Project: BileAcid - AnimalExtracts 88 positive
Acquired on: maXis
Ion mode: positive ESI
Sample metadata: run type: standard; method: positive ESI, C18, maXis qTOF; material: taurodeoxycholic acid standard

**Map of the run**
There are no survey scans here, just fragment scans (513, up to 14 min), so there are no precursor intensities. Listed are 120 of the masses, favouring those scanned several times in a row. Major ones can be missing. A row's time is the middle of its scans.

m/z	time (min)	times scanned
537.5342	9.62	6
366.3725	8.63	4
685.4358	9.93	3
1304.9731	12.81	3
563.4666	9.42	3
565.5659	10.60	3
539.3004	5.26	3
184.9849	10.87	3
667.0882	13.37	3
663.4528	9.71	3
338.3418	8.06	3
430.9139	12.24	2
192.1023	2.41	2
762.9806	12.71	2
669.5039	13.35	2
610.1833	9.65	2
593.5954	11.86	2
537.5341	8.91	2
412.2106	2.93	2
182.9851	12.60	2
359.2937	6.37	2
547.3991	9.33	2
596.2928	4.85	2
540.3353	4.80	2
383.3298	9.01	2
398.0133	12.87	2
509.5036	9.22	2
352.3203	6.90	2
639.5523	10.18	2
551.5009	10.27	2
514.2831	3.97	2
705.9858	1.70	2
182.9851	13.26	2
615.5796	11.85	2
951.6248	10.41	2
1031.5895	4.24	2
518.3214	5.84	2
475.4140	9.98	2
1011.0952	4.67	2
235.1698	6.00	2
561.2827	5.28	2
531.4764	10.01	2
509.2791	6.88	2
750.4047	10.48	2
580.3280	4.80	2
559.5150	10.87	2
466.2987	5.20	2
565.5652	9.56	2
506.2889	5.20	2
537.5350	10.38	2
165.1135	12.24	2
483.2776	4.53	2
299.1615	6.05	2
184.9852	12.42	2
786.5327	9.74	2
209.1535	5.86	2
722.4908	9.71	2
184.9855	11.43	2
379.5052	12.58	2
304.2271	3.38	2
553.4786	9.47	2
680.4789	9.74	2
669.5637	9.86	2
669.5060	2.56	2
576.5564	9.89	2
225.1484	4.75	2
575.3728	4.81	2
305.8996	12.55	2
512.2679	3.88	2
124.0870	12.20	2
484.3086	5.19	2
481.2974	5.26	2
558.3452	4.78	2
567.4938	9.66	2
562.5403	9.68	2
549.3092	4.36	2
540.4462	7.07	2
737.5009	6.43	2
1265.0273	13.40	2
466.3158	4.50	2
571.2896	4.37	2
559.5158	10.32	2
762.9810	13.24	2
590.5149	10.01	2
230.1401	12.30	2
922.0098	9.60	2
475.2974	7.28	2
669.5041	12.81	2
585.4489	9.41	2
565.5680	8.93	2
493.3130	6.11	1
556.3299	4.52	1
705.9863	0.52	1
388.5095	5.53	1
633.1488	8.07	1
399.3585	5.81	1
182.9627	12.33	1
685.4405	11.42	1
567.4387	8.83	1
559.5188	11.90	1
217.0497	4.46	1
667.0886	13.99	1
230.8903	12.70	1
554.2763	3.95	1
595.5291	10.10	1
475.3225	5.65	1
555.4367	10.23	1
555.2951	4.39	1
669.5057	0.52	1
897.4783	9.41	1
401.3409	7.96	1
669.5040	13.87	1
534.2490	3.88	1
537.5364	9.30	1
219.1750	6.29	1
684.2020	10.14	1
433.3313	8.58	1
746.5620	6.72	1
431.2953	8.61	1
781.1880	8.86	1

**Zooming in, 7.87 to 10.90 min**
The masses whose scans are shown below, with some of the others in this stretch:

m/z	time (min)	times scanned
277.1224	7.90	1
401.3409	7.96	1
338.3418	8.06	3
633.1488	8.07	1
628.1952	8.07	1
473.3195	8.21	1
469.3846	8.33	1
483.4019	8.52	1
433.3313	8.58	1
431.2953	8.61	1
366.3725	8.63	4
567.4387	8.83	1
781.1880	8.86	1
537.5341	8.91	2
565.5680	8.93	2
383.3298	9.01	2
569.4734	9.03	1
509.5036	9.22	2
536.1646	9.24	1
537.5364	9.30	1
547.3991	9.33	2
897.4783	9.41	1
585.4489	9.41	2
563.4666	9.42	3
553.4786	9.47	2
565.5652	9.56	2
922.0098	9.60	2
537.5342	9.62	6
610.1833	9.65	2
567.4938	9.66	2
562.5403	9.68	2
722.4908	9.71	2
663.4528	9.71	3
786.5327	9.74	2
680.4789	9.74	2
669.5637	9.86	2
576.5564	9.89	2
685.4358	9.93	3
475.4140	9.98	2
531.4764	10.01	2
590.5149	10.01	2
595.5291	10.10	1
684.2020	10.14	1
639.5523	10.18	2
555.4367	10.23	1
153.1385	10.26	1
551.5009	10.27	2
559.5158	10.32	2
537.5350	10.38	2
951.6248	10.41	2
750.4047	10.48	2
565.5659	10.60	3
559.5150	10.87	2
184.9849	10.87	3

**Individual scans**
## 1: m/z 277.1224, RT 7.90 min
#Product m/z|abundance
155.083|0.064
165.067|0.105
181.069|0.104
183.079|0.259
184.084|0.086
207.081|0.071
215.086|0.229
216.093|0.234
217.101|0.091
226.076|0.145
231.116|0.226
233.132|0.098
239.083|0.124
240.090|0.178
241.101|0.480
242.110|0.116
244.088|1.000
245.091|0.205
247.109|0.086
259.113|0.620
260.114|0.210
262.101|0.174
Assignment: Likely formula C19H16O2 ([M+H]+, ion C19H17O2+).

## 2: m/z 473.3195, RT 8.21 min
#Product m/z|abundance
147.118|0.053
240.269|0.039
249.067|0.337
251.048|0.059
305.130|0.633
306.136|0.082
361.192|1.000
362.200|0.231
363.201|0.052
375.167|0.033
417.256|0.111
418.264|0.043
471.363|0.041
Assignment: Likely formula C29H45O3P ([M+H]+, ion C29H46O3P+). Confidence 0.94. Likely class: Benzene and substituted derivatives.
Peaks: 417.256 = C25H38O3P+; 362.200 = C21H31O3P+•; 361.192 = C21H30O3P+; 305.130 = C17H22O3P+; 249.067 = C13H14O3P+
Possible structures for C29H45O3P [M+H]+ (probability): CC(C)(C)c1ccc(OP(C)(=O)Oc2ccc(C(C)(C)C)cc2C(C)(C)C)c(C(C)(C)C)c1 (25%); bis(2,4-ditert-butylphenyl) methyl phosphite, COP(Oc1ccc(C(C)(C)C)cc1C(C)(C)C)Oc1ccc(C(C)(C)C)cc1C(C)(C)C (14%); Cc1cc(C(C)(C)C)c(OP(O)Oc2ccc(C(C)(C)C)cc2C(C)(C)C)c(C(C)(C)C)c1 (11%); not listed (50%)

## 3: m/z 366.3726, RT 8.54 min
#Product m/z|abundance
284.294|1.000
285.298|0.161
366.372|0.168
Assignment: [M+H]+ of C24H47NO; probably N-cyclohexyloctadecanamide, CCCCCCCCCCCCCCCCCC(=O)NC1CCCCC1 or a near isomer. Confidence 0.78. Likely class: Fatty Acyls.
Peaks: 366.372 = C24H48NO+ (precursor); 284.294 = C18H38NO+

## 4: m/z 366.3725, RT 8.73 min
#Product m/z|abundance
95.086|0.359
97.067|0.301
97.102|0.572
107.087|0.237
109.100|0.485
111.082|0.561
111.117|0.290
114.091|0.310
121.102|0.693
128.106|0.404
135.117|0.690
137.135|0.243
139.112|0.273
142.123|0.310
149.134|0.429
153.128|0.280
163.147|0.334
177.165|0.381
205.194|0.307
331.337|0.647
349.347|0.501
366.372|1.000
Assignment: Ion formula C24H48NO+; adduct and structure open. A better scan would help confirm this.

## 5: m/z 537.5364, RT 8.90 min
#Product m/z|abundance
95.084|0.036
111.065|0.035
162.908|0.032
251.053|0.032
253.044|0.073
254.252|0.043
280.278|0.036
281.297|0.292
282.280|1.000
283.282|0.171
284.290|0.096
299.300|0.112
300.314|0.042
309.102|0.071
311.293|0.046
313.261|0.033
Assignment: Tentatively N-[2-(hexadecanoylamino)ethyl]hexadecanamide, CCCCCCCCCCCCCCCC(=O)NCCNC(=O)CCCCCCCCCCCCCCC or a related isomer (C34H68N2O2, [M+H]+). A better scan would help confirm this. Confidence 0.65.
Peaks: 282.280 = C18H36NO+

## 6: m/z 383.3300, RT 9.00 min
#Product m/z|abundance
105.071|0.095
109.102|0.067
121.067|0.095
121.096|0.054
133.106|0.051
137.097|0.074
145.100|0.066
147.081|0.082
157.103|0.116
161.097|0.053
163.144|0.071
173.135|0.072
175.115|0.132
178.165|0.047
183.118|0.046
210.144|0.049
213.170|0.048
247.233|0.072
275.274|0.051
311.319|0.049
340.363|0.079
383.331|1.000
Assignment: Ion formula C27H43O+; adduct and structure open. A better scan would help confirm this.

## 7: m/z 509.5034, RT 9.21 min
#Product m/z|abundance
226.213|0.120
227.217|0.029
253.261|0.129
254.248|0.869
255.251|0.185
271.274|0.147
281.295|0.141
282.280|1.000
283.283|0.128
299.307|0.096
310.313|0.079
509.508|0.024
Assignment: Tentatively N-[2-(tetradecanoylamino)ethyl]hexadecanamide, CCCCCCCCCCCCCCCC(=O)NCCNC(=O)CCCCCCCCCCCCC or a related isomer (C32H64N2O2, [M+H]+). Confidence 0.50. Likely class: Fatty Acyls.
Peaks: 509.508 = C32H65N2O2+ (precursor); 282.280 = C18H36NO+; 281.295 = C18H37N2+; 271.274 = C16H35N2O+; 254.248 = C16H32NO+

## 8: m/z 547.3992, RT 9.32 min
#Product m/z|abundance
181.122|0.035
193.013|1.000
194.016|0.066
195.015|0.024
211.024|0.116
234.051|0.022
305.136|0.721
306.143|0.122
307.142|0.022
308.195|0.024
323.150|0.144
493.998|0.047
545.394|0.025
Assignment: Likely formula C33H54O6 ([M+H]+, ion C33H55O6+). Confidence 0.97. Likely class: Benzene and substituted derivatives.
Peaks: 211.024 = C9H7O6+; 193.013 = C9H5O5+
Possible structures for C33H54O6 [M+H]+ (probability): Tris(2-ethylhexyl)trimellitate, CCCCC(CC)COC(=O)c1ccc(C(=O)OCC(CC)CCCC)c(C(=O)OCC(CC)CCCC)c1 (27%); trioctyl benzene-1,2,4-tricarboxylate, CCCCCCCCOC(=O)c1ccc(C(=O)OCCCCCCCC)c(C(=O)OCCCCCCCC)c1 (19%); tris(6-methylheptyl) benzene-1,2,4-tricarboxylate, CC(C)CCCCCOC(=O)c1ccc(C(=O)OCCCCCC(C)C)c(C(=O)OCCCCCC(C)C)c1 (5%); trioctan-2-yl benzene-1,2,4-tricarboxylate, CCCCCCC(C)OC(=O)c1ccc(C(=O)OC(C)CCCCCC)c(C(=O)OC(C)CCCCCC)c1 (4%); not listed (45%)

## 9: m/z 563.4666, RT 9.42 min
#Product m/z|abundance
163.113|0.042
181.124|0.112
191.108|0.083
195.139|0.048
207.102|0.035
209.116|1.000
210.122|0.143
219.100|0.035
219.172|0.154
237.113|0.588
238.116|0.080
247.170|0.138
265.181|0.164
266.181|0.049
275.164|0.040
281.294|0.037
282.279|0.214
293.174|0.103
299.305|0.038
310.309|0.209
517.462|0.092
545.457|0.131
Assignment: Tentative composition C35H63O5+. Confidence 0.65.
Peaks: 545.457 = C35H61O4+; 517.462 = C34H61O3+; 293.174 = C17H25O4+; 275.164 = C17H23O3+; 247.170 = C16H23O2+; 237.113 = C13H17O4+; 209.116 = C12H17O3+

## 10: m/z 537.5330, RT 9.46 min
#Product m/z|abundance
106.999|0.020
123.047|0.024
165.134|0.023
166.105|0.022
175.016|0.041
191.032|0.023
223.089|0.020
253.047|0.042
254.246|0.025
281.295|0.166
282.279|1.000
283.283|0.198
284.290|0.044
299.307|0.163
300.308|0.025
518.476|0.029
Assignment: Tentative composition C34H69N2O2+. A better scan would help confirm this. Confidence 0.68.
Peaks: 282.279 = C18H36NO+; 281.295 = C18H37N2+
Possible structures for C34H68N2O2 [M+H]+ (probability): N-(1-amino-3-hydroxyoctadec-4-en-2-yl)hexadecanamide, CCCCCCCCCCCCCC=CC(O)C(CN)NC(=O)CCCCCCCCCCCCCCC (37%); not listed (63%)

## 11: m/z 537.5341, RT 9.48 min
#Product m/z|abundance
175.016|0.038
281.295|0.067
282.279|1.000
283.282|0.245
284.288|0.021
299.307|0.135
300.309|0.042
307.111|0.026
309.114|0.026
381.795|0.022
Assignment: Tentatively N-(1-amino-3-hydroxyoctadec-4-en-2-yl)hexadecanamide, CCCCCCCCCCCCCC=CC(O)C(CN)NC(=O)CCCCCCCCCCCCCCC or a related isomer (C34H68N2O2, [M+H]+). A better scan would help confirm this. Confidence 0.52.
Peaks: 282.279 = C18H36NO+; 281.295 = C18H37N2+

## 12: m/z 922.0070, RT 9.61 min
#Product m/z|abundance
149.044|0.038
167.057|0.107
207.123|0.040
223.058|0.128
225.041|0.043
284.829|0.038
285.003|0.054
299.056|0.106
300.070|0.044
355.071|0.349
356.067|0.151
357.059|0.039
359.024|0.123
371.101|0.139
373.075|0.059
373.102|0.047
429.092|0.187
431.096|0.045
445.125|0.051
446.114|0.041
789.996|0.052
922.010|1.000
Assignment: Reads as siloxane background ion. Confidence 0.95.

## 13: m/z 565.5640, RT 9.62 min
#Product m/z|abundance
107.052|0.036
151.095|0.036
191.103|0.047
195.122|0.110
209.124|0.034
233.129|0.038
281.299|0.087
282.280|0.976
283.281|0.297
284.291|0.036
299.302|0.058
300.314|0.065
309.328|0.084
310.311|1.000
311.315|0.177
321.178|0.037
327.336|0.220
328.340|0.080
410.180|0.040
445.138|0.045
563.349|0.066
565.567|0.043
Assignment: Tentatively N-[2-(hexadecanoylamino)ethyl]octadecanamide, CCCCCCCCCCCCCCCCCC(=O)NCCNC(=O)CCCCCCCCCCCCCCC or a related isomer (C36H72N2O2, [M+H]+). A better scan would help confirm this. Confidence 0.59.
Peaks: 565.567 = C36H73N2O2+ (precursor); 327.336 = C20H43N2O+; 310.311 = C20H40NO+; 282.280 = C18H36NO+

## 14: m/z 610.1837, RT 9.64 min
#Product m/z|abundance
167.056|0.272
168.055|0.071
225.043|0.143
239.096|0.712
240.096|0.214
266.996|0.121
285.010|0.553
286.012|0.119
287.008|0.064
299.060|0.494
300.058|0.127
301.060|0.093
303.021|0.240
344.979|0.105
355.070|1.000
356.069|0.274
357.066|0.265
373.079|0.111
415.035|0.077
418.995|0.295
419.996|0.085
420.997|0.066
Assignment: Reads as siloxane background ion. A better scan would help confirm this. Confidence 0.93.

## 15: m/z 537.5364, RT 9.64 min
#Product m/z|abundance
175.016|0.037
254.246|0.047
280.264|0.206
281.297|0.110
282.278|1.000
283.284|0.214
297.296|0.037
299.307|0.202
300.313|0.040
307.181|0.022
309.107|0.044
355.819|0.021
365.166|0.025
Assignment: Tentative composition C34H69N2O2+. A better scan would help confirm this.

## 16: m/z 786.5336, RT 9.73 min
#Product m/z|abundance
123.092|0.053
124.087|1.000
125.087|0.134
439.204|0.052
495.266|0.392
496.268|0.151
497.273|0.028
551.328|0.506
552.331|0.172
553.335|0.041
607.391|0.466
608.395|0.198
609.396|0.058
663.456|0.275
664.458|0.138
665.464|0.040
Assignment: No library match. No confident formula. By mass alone: 124.087 C6H10N3+, 123.092 C7H11N2+.

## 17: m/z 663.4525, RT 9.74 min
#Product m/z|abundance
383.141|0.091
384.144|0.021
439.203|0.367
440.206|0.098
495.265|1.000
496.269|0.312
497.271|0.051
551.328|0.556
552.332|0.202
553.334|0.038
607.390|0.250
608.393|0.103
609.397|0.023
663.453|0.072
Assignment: Putatively Tris(2,4-di-tert-butylphenyl)phosphate (C42H63O4P, [M+H]+): CC(C)(C)c1ccc(OP(=O)(Oc2ccc(C(C)(C)C)cc2C(C)(C)C)Oc2ccc(C(C)(C)C)cc2C(C)(C)C)c(C(C)(C)C)c1.
Peaks: 663.453 = C42H64O4P+ (precursor); 607.390 = C38H56O4P+; 551.328 = C34H48O4P+; 495.265 = C30H40O4P+; 439.203 = C26H32O4P+; 383.141 = C22H24O4P+

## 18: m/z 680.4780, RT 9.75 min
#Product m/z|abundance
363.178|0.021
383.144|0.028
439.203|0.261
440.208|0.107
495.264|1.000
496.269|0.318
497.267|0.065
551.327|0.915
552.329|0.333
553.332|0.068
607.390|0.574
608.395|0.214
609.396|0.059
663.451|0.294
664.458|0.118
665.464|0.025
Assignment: Comes out with scan 17, and the two masses fit one molecule, C42H63O4P, as [M+H]+ there and [M+NH4]+ here. [M+NH4]+ of C42H63O4P, probably Tris(2,4-di-tert-butylphenyl)phosphate, CC(C)(C)c1ccc(OP(=O)(Oc2ccc(C(C)(C)C)cc2C(C)(C)C)Oc2ccc(C(C)(C)C)cc2C(C)(C)C)c(C(C)(C)C)c1. Confidence 0.80. Likely class: Organic phosphoric acids and derivatives.
Peaks: 663.451 = C42H64O4P+; 607.390 = C38H56O4P+; 551.327 = C34H48O4P+; 495.264 = C30H40O4P+; 439.203 = C26H32O4P+
Possible structures for C42H63O4P [M+NH4]+ (probability): Tris(2,4-di-tert-butylphenyl)phosphate, CC(C)(C)c1ccc(OP(=O)(Oc2ccc(C(C)(C)C)cc2C(C)(C)C)Oc2ccc(C(C)(C)C)cc2C(C)(C)C)c(C(C)(C)C)c1 (80%); not listed (20%)

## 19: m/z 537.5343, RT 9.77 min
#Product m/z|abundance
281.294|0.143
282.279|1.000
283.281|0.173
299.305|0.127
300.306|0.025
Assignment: Tentatively N-[2-(hexadecanoylamino)ethyl]hexadecanamide, CCCCCCCCCCCCCCCC(=O)NCCNC(=O)CCCCCCCCCCCCCCC or a related isomer (C34H68N2O2, [M+H]+). Confidence 0.52. Likely class: Fatty Acyls.
Peaks: 299.305 = C18H39N2O+; 282.279 = C18H36NO+; 281.294 = C18H37N2+

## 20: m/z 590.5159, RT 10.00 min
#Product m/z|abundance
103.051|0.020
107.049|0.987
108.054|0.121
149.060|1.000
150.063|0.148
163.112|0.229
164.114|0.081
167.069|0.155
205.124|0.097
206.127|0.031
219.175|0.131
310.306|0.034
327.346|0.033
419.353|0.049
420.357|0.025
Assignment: Likely formula C37H64O4 ([M+NH4]+, ion C37H68NO4+). Confidence 0.89.
Peaks: 419.353 = C27H47O3+; 219.175 = C15H23O+; 167.069 = C9H11O3+; 163.112 = C11H15O+; 149.060 = C9H9O2+; 107.049 = C7H7O+

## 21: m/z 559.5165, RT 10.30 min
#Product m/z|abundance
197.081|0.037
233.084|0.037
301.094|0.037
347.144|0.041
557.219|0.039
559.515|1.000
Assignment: Tentative composition C34H68N2NaO2+. Another ion of the same compound would help confirm this.

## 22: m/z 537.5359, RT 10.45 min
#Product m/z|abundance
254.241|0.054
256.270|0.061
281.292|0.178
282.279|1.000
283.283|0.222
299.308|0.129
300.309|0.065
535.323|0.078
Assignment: Tentatively N-[2-(hexadecanoylamino)ethyl]hexadecanamide, CCCCCCCCCCCCCCCC(=O)NCCNC(=O)CCCCCCCCCCCCCCC or a related isomer (C34H68N2O2, [M+H]+). A better scan would help confirm this. Confidence 0.58.
Peaks: 282.279 = C18H36NO+

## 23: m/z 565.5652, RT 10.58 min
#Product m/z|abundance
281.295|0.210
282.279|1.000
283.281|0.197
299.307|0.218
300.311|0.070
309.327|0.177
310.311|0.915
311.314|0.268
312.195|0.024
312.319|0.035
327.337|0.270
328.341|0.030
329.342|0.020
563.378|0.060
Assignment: [M+H]+ of C36H72N2O2; probably N-[2-(hexadecanoylamino)ethyl]octadecanamide, CCCCCCCCCCCCCCCCCC(=O)NCCNC(=O)CCCCCCCCCCCCCCC or a near isomer. Confidence 0.73. Likely class: Fatty Acyls.
Peaks: 327.337 = C20H43N2O+; 310.311 = C20H40NO+; 309.327 = C20H41N2+; 299.307 = C18H39N2O+; 282.279 = C18H36NO+; 281.295 = C18H37N2+

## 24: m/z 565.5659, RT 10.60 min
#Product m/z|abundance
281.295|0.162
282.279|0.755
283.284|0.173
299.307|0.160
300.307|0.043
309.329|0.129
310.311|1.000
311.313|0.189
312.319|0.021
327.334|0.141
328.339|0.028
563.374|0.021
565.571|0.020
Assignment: Tentative composition C36H73N2O2+. The call may need more than this one scan. Confidence 0.83.
Peaks: 565.571 = C36H73N2O2+ (precursor); 310.311 = C20H40NO+; 282.279 = C18H36NO+; 281.295 = C18H37N2+
Possible structures for C36H72N2O2 [M+H]+ (probability): N-[2-(hexadecanoylamino)ethyl]octadecanamide, CCCCCCCCCCCCCCCCCC(=O)NCCNC(=O)CCCCCCCCCCCCCCC (11%); CCCCCCCCCCCCCCCC(=O)NCCN(CC)C(=O)CCCCCCCCCCCCCCC (in silico) (5%); not listed (84%)

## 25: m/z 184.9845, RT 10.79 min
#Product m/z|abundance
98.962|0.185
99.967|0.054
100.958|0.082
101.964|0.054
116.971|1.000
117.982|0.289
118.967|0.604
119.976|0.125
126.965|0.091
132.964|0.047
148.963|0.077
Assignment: Reads as inorganic or metal-containing ion. Confidence 0.80.

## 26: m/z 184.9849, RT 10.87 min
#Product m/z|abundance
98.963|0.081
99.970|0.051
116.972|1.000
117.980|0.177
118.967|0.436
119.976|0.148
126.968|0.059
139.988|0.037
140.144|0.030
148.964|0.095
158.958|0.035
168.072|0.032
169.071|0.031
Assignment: Reads as inorganic or metal-containing ion. Confidence 0.80.

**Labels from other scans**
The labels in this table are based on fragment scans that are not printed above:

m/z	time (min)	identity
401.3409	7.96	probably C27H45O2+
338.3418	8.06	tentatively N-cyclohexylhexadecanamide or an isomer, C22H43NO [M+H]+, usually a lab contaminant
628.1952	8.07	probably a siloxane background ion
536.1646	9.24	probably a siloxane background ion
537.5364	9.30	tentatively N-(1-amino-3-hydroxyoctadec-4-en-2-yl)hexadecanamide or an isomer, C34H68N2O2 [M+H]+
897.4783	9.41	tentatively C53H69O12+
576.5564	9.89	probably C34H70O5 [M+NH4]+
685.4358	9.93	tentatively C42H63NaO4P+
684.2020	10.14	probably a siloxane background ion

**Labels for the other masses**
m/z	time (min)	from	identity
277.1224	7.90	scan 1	probably C19H16O2 [M+H]+
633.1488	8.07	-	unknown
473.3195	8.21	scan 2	probably C29H45O3P [M+H]+
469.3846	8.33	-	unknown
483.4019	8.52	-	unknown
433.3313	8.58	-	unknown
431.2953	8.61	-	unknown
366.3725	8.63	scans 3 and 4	likely N-cyclohexyloctadecanamide or an isomer, C24H47NO [M+H]+, usually a lab contaminant
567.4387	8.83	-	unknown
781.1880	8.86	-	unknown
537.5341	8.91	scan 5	tentatively N-[2-(hexadecanoylamino)ethyl]hexadecanamide or an isomer, C34H68N2O2 [M+H]+, usually a lab contaminant
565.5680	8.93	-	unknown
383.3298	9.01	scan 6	probably C27H43O+
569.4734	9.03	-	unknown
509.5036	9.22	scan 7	tentatively N-[2-(tetradecanoylamino)ethyl]hexadecanamide or an isomer, C32H64N2O2 [M+H]+, usually a lab contaminant
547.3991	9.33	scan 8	probably C33H54O6 [M+H]+
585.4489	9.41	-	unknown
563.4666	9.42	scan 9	tentatively C35H63O5+
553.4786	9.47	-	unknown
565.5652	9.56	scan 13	tentatively N-[2-(hexadecanoylamino)ethyl]octadecanamide or an isomer, C36H72N2O2 [M+H]+, usually a lab contaminant
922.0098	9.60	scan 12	probably a siloxane background ion
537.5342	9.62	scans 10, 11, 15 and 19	tentatively N-(1-amino-3-hydroxyoctadec-4-en-2-yl)hexadecanamide or an isomer, C34H68N2O2 [M+H]+
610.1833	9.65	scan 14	probably a siloxane background ion
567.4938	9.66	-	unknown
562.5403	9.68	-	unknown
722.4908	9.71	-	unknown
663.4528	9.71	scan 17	putatively Tris(2,4-di-tert-butylphenyl)phosphate, C42H63O4P [M+H]+, usually a lab contaminant
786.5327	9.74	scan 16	unknown
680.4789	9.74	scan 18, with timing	probably [M+NH4]+ of the molecule that gives 663.4528 (putatively Tris(2,4-di-tert-butylphenyl)phosphate), usually a lab contaminant
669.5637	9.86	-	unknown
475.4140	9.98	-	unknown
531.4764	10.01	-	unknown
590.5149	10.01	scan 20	probably C37H64O4 [M+NH4]+
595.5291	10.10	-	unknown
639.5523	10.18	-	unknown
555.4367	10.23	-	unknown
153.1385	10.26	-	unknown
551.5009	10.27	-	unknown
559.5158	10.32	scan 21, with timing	probably [M+Na]+ of the molecule that gives 537.5350 (tentatively N-[2-(hexadecanoylamino)ethyl]hexadecanamide or an isomer), usually a lab contaminant
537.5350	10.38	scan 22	tentatively N-[2-(hexadecanoylamino)ethyl]hexadecanamide or an isomer, C34H68N2O2 [M+H]+, usually a lab contaminant
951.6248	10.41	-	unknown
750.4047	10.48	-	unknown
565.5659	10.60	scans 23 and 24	likely N-[2-(hexadecanoylamino)ethyl]octadecanamide or an isomer, C36H72N2O2 [M+H]+, usually a lab contaminant
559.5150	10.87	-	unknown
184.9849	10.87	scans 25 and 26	probably an inorganic or metal-containing ion

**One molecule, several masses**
- At 9.71 min, 2 masses probably come from one molecule, putatively Tris(2,4-di-tert-butylphenyl)phosphate (C42H63O4P), usually a lab contaminant: 663.4528 [M+H]+ and 680.4789 [M+NH4]+.
- At 10.38 min, 2 masses probably come from one molecule, tentatively N-[2-(hexadecanoylamino)ethyl]hexadecanamide or an isomer (C34H68N2O2), usually a lab contaminant: 537.5350 [M+H]+ and 559.5158 [M+Na]+.